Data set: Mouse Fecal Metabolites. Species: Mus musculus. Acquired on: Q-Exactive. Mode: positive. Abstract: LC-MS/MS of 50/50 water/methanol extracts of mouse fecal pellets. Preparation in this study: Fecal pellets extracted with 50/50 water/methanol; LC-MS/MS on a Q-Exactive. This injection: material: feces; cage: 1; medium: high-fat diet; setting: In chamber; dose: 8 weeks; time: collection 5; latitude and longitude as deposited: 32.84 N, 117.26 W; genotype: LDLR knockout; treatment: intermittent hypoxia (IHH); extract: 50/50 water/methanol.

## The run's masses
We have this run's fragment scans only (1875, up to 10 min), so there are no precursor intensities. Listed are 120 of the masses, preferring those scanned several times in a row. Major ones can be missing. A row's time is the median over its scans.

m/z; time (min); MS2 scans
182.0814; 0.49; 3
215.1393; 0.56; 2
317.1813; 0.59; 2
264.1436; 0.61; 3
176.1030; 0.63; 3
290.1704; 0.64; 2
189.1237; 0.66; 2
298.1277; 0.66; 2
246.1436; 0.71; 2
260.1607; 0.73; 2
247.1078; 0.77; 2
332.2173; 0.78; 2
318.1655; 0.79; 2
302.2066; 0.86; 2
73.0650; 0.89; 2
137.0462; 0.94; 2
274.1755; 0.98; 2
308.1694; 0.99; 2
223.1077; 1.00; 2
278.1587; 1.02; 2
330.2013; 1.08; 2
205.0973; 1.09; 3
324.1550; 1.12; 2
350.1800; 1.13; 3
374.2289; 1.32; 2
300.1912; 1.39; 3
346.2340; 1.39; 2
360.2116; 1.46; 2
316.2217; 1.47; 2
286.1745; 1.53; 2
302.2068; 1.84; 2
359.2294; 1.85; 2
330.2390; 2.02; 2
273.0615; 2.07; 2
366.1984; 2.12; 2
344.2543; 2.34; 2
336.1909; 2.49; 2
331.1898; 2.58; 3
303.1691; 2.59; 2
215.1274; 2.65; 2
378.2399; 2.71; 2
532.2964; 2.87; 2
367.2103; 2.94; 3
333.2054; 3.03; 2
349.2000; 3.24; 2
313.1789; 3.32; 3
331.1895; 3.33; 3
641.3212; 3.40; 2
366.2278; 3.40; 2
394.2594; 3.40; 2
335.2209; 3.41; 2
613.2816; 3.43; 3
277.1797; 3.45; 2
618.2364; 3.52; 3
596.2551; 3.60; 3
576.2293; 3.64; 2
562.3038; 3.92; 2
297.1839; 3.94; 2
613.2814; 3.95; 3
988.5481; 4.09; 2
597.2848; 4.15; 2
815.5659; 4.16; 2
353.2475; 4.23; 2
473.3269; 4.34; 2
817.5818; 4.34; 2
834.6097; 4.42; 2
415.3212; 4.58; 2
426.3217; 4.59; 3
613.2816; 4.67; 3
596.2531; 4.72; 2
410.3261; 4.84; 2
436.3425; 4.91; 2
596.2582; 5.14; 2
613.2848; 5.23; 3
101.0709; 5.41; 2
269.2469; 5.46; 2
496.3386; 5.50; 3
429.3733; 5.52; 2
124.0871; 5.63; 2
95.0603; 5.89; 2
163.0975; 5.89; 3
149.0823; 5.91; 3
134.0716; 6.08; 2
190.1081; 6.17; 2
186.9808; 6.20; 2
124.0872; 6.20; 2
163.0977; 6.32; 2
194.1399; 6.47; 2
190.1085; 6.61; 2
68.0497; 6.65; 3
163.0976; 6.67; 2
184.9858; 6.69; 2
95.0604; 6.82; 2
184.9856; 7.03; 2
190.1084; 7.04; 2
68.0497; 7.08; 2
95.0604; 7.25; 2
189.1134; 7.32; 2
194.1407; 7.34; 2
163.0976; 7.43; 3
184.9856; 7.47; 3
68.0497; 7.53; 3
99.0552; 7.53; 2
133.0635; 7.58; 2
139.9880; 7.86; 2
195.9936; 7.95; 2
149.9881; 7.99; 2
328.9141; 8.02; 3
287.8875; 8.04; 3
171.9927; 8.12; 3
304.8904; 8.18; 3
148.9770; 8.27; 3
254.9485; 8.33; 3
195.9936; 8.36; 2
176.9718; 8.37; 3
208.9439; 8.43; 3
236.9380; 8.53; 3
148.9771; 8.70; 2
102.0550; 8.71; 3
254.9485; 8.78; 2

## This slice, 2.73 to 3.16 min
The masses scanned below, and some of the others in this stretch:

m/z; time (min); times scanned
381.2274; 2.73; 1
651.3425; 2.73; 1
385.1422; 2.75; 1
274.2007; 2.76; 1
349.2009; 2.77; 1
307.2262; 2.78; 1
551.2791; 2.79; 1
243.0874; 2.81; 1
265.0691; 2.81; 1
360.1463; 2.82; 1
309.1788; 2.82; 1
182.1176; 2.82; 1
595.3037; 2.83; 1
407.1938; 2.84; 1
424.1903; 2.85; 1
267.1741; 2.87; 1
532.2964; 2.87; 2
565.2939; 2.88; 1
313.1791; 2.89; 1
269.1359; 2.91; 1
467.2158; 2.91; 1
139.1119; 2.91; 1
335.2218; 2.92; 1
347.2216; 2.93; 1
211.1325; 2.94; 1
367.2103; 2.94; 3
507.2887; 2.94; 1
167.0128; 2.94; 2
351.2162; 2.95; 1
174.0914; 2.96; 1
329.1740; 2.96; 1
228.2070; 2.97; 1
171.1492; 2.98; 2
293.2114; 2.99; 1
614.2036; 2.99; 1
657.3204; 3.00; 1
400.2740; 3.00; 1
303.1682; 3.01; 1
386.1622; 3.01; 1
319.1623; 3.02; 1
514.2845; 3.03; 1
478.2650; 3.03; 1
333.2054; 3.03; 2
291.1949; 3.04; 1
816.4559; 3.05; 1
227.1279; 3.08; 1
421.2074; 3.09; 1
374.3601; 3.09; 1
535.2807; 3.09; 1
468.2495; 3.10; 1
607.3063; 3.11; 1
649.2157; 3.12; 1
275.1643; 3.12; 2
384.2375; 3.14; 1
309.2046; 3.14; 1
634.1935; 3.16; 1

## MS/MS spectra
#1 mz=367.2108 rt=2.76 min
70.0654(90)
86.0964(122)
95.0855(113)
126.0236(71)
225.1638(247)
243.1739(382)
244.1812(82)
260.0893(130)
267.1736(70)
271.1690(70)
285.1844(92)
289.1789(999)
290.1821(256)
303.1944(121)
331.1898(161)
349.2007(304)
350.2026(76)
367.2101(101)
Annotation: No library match. No confident formula. Losses from the precursor: H2O to 349.2007, 2 H2O to 331.1898, CH2O2 + H2O to 303.1944. Low-mass fragments fit 95.0855 C7H11+, 86.0964 C5H12N+, 70.0654 C4H8N+.

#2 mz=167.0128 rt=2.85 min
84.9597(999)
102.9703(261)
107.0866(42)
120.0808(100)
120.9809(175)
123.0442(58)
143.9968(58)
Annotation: Reads as inorganic or metal-containing ion.

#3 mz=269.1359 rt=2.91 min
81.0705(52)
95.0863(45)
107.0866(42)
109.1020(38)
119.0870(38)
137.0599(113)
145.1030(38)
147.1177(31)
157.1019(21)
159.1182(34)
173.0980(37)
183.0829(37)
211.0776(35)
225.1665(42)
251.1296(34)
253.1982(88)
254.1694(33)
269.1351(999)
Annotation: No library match. No confident formula. Low-mass fragments fit 157.1019 C12H13+, 109.1020 C8H13+, 107.0866 C8H11+, 95.0863 C7H11+, 81.0705 C6H9+.

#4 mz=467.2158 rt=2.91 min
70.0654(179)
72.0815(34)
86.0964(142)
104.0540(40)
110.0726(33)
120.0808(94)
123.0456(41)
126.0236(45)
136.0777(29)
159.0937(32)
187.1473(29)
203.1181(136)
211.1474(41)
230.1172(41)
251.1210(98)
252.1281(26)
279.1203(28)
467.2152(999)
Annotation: Tentatively JBIR-94, COc1cc(CCC(=O)NCCCCNC(=O)CCc2ccc(O)c(OC)c2)ccc1O (C24H32N2O6, [M+Na]+). Another ion of the same compound would help confirm this.
Assigned peaks: 70.0654: C4H8N+; 72.0815: C4H10N+; 86.0964: C5H12N+; 120.0808: C8H10N+; 187.1473: C14H19+; 203.1181: C12H15N2O+; 211.1474: C16H19+; 230.1172: C14H16NO2+; 279.1203: C13H20NaO5+; 467.2152: C24H32N2NaO6+ (precursor)

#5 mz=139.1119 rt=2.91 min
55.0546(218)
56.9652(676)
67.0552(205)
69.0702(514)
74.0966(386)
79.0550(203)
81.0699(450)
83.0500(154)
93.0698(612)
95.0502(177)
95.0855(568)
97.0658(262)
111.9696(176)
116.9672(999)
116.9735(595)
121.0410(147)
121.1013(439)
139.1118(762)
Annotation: Ion C9H15O+, likely [M+H]+ of C9H14O; structure open.
Assigned peaks: 55.0546: C4H7+; 67.0552: C5H7+; 69.0702: C5H9+; 79.0550: C6H7+; 81.0699: C6H9+; 83.0500: C5H7O+; 93.0698: C7H9+; 95.0502: C6H7O+; 95.0855: C7H11+; 97.0658: C6H9O+; 121.1013: C9H13+; 139.1118: C9H15O+ (precursor)
Candidates for C9H14O [M+H]+, with the chance of each: Trans,cis-2,6-Nonadienal, CCC=CCCC=CC=O, p=6%; 2-prop-2-enylcyclohexan-1-one, C=CCC1CCCCC1=O, p=4%; none of these, p=90%

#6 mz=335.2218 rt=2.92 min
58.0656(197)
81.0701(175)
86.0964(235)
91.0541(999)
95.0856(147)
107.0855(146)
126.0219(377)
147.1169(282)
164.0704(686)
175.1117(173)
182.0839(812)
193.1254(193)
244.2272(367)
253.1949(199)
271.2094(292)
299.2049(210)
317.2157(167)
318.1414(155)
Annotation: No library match. No confident formula. Low-mass fragments fit 147.1169 C11H15+, 107.0855 C8H11+, 95.0856 C7H11+, 91.0541 C7H7+, 86.0964 C5H12N+, 81.0701 C6H9+, 58.0656 C3H8N+. Commonly read as 91.0541 (benzyl or tropylium), 86.0964 (leucine or isoleucine immonium), though other structures fit.

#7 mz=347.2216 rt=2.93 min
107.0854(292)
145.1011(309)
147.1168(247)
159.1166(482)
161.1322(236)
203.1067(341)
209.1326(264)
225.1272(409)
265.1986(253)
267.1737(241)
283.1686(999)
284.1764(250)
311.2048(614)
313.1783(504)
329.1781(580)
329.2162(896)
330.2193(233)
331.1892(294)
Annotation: Ion C21H31O4+, likely [M+H]+ of C21H30O4; structure open.
Assigned peaks: 107.0854: C8H11+; 145.1011: C11H13+; 147.1168: C11H15+; 159.1166: C12H15+; 161.1322: C12H17+; 203.1067: C13H15O2+; 267.1737: C19H23O+; 283.1686: C19H23O2+; 284.1764: C19H24O2+•; 313.1783: C20H25O3+; 331.1892: C20H27O4+

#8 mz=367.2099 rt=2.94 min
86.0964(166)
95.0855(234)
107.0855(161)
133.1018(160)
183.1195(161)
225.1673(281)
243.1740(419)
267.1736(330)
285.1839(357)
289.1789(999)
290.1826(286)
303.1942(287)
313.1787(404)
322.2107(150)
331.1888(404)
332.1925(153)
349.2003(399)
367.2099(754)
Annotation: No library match. No confident formula. Losses from the precursor: H2O to 349.2003, 2 H2O to 331.1888, 3 H2O to 313.1787, CH2O2 + H2O to 303.1942. Low-mass fragments fit 133.1018 C10H13+, 107.0855 C8H11+, 95.0855 C7H11+, 86.0964 C5H12N+. Commonly read as 86.0964 (leucine or isoleucine immonium), though other structures fit.

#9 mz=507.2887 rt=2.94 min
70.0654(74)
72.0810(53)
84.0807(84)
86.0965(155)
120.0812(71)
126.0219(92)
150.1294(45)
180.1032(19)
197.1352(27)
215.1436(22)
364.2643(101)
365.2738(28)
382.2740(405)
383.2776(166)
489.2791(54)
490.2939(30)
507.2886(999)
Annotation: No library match. No confident formula. Losses from the precursor: H2O to 489.2791. Low-mass fragments fit 120.0812 C8H10N+, 86.0965 C5H12N+, 84.0807 C5H10N+, 72.0810 C4H10N+, 70.0654 C4H8N+. Commonly read as 120.0812 (phenylalanine immonium), 86.0965 (leucine or isoleucine immonium), 84.0807 (lysine or pipecolate immonium), though other structures fit.

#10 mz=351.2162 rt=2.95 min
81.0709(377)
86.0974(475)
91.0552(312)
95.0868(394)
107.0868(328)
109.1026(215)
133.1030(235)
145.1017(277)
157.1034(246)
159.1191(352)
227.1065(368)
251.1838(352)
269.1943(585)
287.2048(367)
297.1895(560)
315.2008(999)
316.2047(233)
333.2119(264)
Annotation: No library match. No confident formula. Low-mass fragments fit 145.1017 C11H13+, 91.0552 C7H7+, 86.0974 C5H12N+, 81.0709 C6H9+. Commonly read as 91.0552 (benzyl or tropylium), 86.0974 (leucine or isoleucine immonium), though other structures fit.

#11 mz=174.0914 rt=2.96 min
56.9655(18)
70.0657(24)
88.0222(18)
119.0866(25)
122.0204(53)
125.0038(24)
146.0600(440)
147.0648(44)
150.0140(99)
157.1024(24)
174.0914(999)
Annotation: Ion formula probably C11H12NO+. A better scan would help confirm this.
Assigned peaks: 70.0657: C4H8N+; 146.0600: C9H8NO+; 174.0914: C11H12NO+ (precursor)

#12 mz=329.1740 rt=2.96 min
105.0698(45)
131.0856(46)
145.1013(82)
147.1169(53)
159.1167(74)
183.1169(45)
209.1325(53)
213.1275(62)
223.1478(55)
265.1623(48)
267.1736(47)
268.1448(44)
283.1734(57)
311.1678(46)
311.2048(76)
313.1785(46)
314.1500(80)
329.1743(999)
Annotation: Ion formula probably C20H25O4+. A better scan would help confirm this.
Assigned peaks: 105.0698: C8H9+; 131.0856: C10H11+; 145.1013: C11H13+; 147.1169: C11H15+; 159.1167: C12H15+; 183.1169: C14H15+; 209.1325: C16H17+; 213.1275: C15H17O+; 223.1478: C17H19+; 267.1736: C19H23O+; 268.1448: C18H20O2+•; 314.1500: C19H22O4+•; 329.1743: C20H25O4+ (precursor)
Candidates for C20H24O4 [M+H]+, with the chance of each: Crocetin, CC(C=CC=C(C)C(=O)O)=CC=CC=C(C)C=CC=C(C)C(=O)O, p=19%; none of these, p=81%

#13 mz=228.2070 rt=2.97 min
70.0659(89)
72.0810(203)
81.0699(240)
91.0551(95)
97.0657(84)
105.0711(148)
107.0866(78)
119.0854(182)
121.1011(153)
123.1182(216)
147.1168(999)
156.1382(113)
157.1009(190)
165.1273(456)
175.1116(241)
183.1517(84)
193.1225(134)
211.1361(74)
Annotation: Ion formula probably C12H26N3O+. The call may need more than this one scan.

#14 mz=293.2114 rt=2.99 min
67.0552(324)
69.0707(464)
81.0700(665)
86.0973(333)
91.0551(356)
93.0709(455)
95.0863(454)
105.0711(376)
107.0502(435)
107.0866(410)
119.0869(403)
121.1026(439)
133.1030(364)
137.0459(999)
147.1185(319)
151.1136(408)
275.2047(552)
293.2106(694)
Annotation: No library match. No confident formula. Low-mass fragments fit 107.0502 C7H7O+, 95.0863 C7H11+, 93.0709 C7H9+, 91.0551 C7H7+, 86.0973 C5H12N+, 81.0700 C6H9+, 69.0707 C5H9+, 67.0552 C5H7+. Commonly read as 91.0551 (benzyl or tropylium), 86.0973 (leucine or isoleucine immonium), though other structures fit.

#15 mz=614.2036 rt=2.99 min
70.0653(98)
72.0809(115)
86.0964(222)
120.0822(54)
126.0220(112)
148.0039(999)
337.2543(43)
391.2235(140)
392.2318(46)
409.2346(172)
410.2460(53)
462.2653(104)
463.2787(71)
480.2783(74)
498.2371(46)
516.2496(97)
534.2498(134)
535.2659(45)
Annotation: Ion C26H41NNaO10S2+, likely [M+Na]+ of C26H41NO10S2; structure open. Another ion of the same compound would help confirm this.
Assigned peaks: 70.0653: C4H8N+; 72.0809: C4H10N+; 86.0964: C5H12N+; 126.0220: C2H8NO3S+; 409.2346: C24H34NaO4+; 534.2498: C26H41NNaO7S+

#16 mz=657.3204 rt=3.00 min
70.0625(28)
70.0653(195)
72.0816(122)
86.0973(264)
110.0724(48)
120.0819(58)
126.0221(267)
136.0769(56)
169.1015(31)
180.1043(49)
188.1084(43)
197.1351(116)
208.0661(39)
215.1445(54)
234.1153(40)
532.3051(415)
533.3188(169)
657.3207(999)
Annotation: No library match. No confident formula. Low-mass fragments fit 169.1015 C13H13+, 86.0973 C5H12N+, 72.0816 C4H10N+, 70.0653 C4H8N+. Commonly read as 86.0973 (leucine or isoleucine immonium), 70.0653 (proline immonium), though other structures fit.

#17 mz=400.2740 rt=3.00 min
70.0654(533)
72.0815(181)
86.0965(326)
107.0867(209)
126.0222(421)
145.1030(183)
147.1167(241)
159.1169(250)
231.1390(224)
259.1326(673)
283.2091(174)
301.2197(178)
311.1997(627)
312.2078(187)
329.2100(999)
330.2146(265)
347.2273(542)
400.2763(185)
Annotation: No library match. No confident formula. Low-mass fragments fit 159.1169 C12H15+, 147.1167 C11H15+, 86.0965 C5H12N+, 72.0815 C4H10N+, 70.0654 C4H8N+. Commonly read as 86.0965 (leucine or isoleucine immonium), 70.0654 (proline immonium), though other structures fit.

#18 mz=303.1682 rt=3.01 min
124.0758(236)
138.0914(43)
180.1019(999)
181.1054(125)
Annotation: Ion formula probably C17H23N2O3+.
Assigned peaks: 124.0758: C7H10NO+; 138.0914: C8H12NO+; 180.1019: C10H14NO2+

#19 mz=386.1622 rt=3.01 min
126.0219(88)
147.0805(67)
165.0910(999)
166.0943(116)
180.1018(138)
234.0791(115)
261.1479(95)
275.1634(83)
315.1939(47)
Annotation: Tentatively alpha-CEHC taurine, Cc1c(C)c2c(c(C)c1O)CCC(C)(CCC(=O)NCCS(=O)(=O)O)O2 (C18H27NO6S, [M+H]+).
Assigned peaks: 126.0219: C2H8NO3S+; 147.0805: C10H11O+; 165.0910: C10H13O2+; 180.1018: C10H14NO2+; 234.0791: C9H16NO4S+; 261.1479: C16H21O3+; 275.1634: C17H23O3+
Candidates for C18H27NO6S [M+H]+, with the chance of each: alpha-CEHC taurine, Cc1c(C)c2c(c(C)c1O)CCC(C)(CCC(=O)NCCS(=O)(=O)O)O2, p=67%; none of these, p=33%

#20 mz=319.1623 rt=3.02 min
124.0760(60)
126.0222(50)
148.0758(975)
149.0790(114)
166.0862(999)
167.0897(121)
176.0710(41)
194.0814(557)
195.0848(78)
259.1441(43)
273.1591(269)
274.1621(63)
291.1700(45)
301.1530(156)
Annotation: Ion formula probably C12H23N4O6+. Possibly formed in the source.
Assigned peaks: 124.0760: C7H10NO+; 148.0758: C9H10NO+; 166.0862: C9H12NO2+; 176.0710: C10H10NO2+; 194.0814: C10H12NO3+

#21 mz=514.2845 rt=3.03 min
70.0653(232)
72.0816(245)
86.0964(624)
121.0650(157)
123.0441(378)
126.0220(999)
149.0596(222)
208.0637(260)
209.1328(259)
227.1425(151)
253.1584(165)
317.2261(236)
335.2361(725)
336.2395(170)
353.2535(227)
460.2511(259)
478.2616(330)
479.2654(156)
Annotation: Ion C26H44NO7S+, likely [M+H]+ of C26H43NO7S; structure open.
Assigned peaks: 70.0653: C4H8N+; 72.0816: C4H10N+; 86.0964: C5H12N+; 121.0650: C8H9O+; 123.0441: C7H7O2+; 126.0220: C2H8NO3S+; 149.0596: C9H9O2+; 208.0637: C7H14NO4S+; 209.1328: C16H17+; 227.1425: C16H19O+; 253.1584: C18H21O+; 317.2261: C24H29+; 335.2361: C24H31O+; 353.2535: C17H37O7+; 460.2511: C26H38NO4S+; 478.2616: C26H40NO5S+
Candidates for C26H43NO7S [M+H]+, with the chance of each: 7-oxo-taurodeoxycholate, CC(CCC(=O)NCCS(=O)(=O)O)C1CCC2C3C(=O)CC4CC(O)CCC4(C)C3CC(O)C12C, p=18%; CC(CCC(=O)NCCS(=O)(=O)O)C1CCC2C3C(=O)C(O)C4CC(O)CCC4(C)C3CCC12C (in silico), p=4%; CC(CCC(=O)NCCS(=O)(=O)O)C1CC(O)C2=C3CCC4CC(O)CCC4(C)C3CC(O)C21C (in silico), p=3%; none of these, p=75%

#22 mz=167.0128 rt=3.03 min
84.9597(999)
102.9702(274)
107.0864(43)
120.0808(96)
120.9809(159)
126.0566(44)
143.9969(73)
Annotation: Reads as inorganic or metal-containing ion.

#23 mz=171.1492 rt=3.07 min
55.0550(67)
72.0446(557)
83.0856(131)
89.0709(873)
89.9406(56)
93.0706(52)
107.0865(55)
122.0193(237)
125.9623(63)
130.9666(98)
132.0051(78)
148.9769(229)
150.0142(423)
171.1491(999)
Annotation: Tentatively 3-Cyclohexyl-1,1-dimethylurea, CN(C)C(=O)NC1CCCCC1 (C9H18N2O, [M+H]+).
Assigned peaks: 55.0550: C4H7+; 72.0446: C3H6NO+; 83.0856: C6H11+; 89.0709: C3H9N2O+; 93.0706: C7H9+; 107.0865: C8H11+; 171.1491: C9H19N2O+ (precursor)
Candidates for C9H18N2O [M+H]+, with the chance of each: 3-Cyclohexyl-1,1-dimethylurea, CN(C)C(=O)NC1CCCCC1, p=62%; none of these, p=38%

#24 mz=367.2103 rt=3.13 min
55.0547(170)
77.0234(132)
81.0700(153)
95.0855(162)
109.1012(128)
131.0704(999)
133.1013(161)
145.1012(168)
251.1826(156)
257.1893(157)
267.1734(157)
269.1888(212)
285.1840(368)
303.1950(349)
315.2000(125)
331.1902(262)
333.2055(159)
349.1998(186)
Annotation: Ion formula probably C20H31O6+.
Assigned peaks: 55.0547: C4H7+; 77.0234: C2H5O3+; 81.0700: C6H9+; 95.0855: C7H11+; 109.1012: C8H13+; 131.0704: C6H11O3+; 133.1013: C10H13+; 145.1012: C11H13+; 257.1893: C18H25O+; 267.1734: C19H23O+; 269.1888: C19H25O+; 285.1840: C19H25O2+; 303.1950: C19H27O3+; 331.1902: C20H27O4+; 349.1998: C20H29O5+

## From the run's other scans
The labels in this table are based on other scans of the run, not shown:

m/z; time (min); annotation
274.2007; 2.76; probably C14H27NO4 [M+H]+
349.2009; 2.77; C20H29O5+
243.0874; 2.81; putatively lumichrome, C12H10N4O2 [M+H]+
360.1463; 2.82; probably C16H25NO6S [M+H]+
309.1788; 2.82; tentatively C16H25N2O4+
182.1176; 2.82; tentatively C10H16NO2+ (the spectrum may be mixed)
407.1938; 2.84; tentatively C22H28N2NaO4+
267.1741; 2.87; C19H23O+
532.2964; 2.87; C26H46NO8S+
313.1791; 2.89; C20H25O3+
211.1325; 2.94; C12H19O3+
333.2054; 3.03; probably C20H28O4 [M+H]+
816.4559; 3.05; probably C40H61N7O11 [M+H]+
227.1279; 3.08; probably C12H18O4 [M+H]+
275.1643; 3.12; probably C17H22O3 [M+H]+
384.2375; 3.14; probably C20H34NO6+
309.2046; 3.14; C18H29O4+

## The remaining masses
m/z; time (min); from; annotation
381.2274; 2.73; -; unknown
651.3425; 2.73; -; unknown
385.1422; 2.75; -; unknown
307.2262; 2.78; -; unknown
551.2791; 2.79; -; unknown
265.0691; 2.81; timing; probably [M+Na]+ of the molecule that gives 243.0874 (putatively lumichrome)
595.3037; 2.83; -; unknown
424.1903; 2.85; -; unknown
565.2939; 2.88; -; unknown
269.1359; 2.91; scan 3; unknown
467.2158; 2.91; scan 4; tentatively JBIR-94, C24H32N2O6 [M+Na]+
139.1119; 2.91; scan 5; probably C9H14O [M+H]+
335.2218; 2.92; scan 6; unknown
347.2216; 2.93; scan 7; probably C21H30O4 [M+H]+
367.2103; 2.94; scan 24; tentatively C20H31O6+
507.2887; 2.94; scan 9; unknown
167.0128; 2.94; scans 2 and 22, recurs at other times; probably an inorganic or metal-containing ion (perhaps background, or a peak's tail)
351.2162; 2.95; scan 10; unknown
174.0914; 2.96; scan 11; tentatively C11H12NO+
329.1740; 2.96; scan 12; tentatively C20H25O4+
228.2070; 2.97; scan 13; tentatively C12H26N3O+
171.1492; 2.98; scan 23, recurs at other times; tentatively 3-Cyclohexyl-1,1-dimethylurea, C9H18N2O [M+H]+ (perhaps background, or a peak's tail)
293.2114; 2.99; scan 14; unknown
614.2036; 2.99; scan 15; probably C26H41NO10S2 [M+Na]+
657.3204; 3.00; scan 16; unknown
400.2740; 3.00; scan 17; unknown
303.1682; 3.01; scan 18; tentatively C17H23N2O3+
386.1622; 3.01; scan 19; tentatively alpha-CEHC taurine, C18H27NO6S [M+H]+
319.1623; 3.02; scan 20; tentatively C12H23N4O6+
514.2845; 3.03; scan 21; probably C26H43NO7S [M+H]+
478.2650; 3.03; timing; probably [M+H-2H2O]+ of the molecule that gives 514.2845 (C26H43NO7S)
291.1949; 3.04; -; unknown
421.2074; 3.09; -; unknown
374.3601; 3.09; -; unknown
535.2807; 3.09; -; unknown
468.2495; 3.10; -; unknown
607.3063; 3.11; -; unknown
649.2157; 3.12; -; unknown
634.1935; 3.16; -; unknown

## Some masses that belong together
- At 2.81 min, 2 masses probably come from one molecule, putatively lumichrome (C12H10N4O2): 243.0874 [M+H]+ and 265.0691 [M+Na]+.
- At 3.03 min, 2 masses probably come from one molecule, C26H43NO7S: 514.2845 [M+H]+ and 478.2650 [M+H-2H2O]+.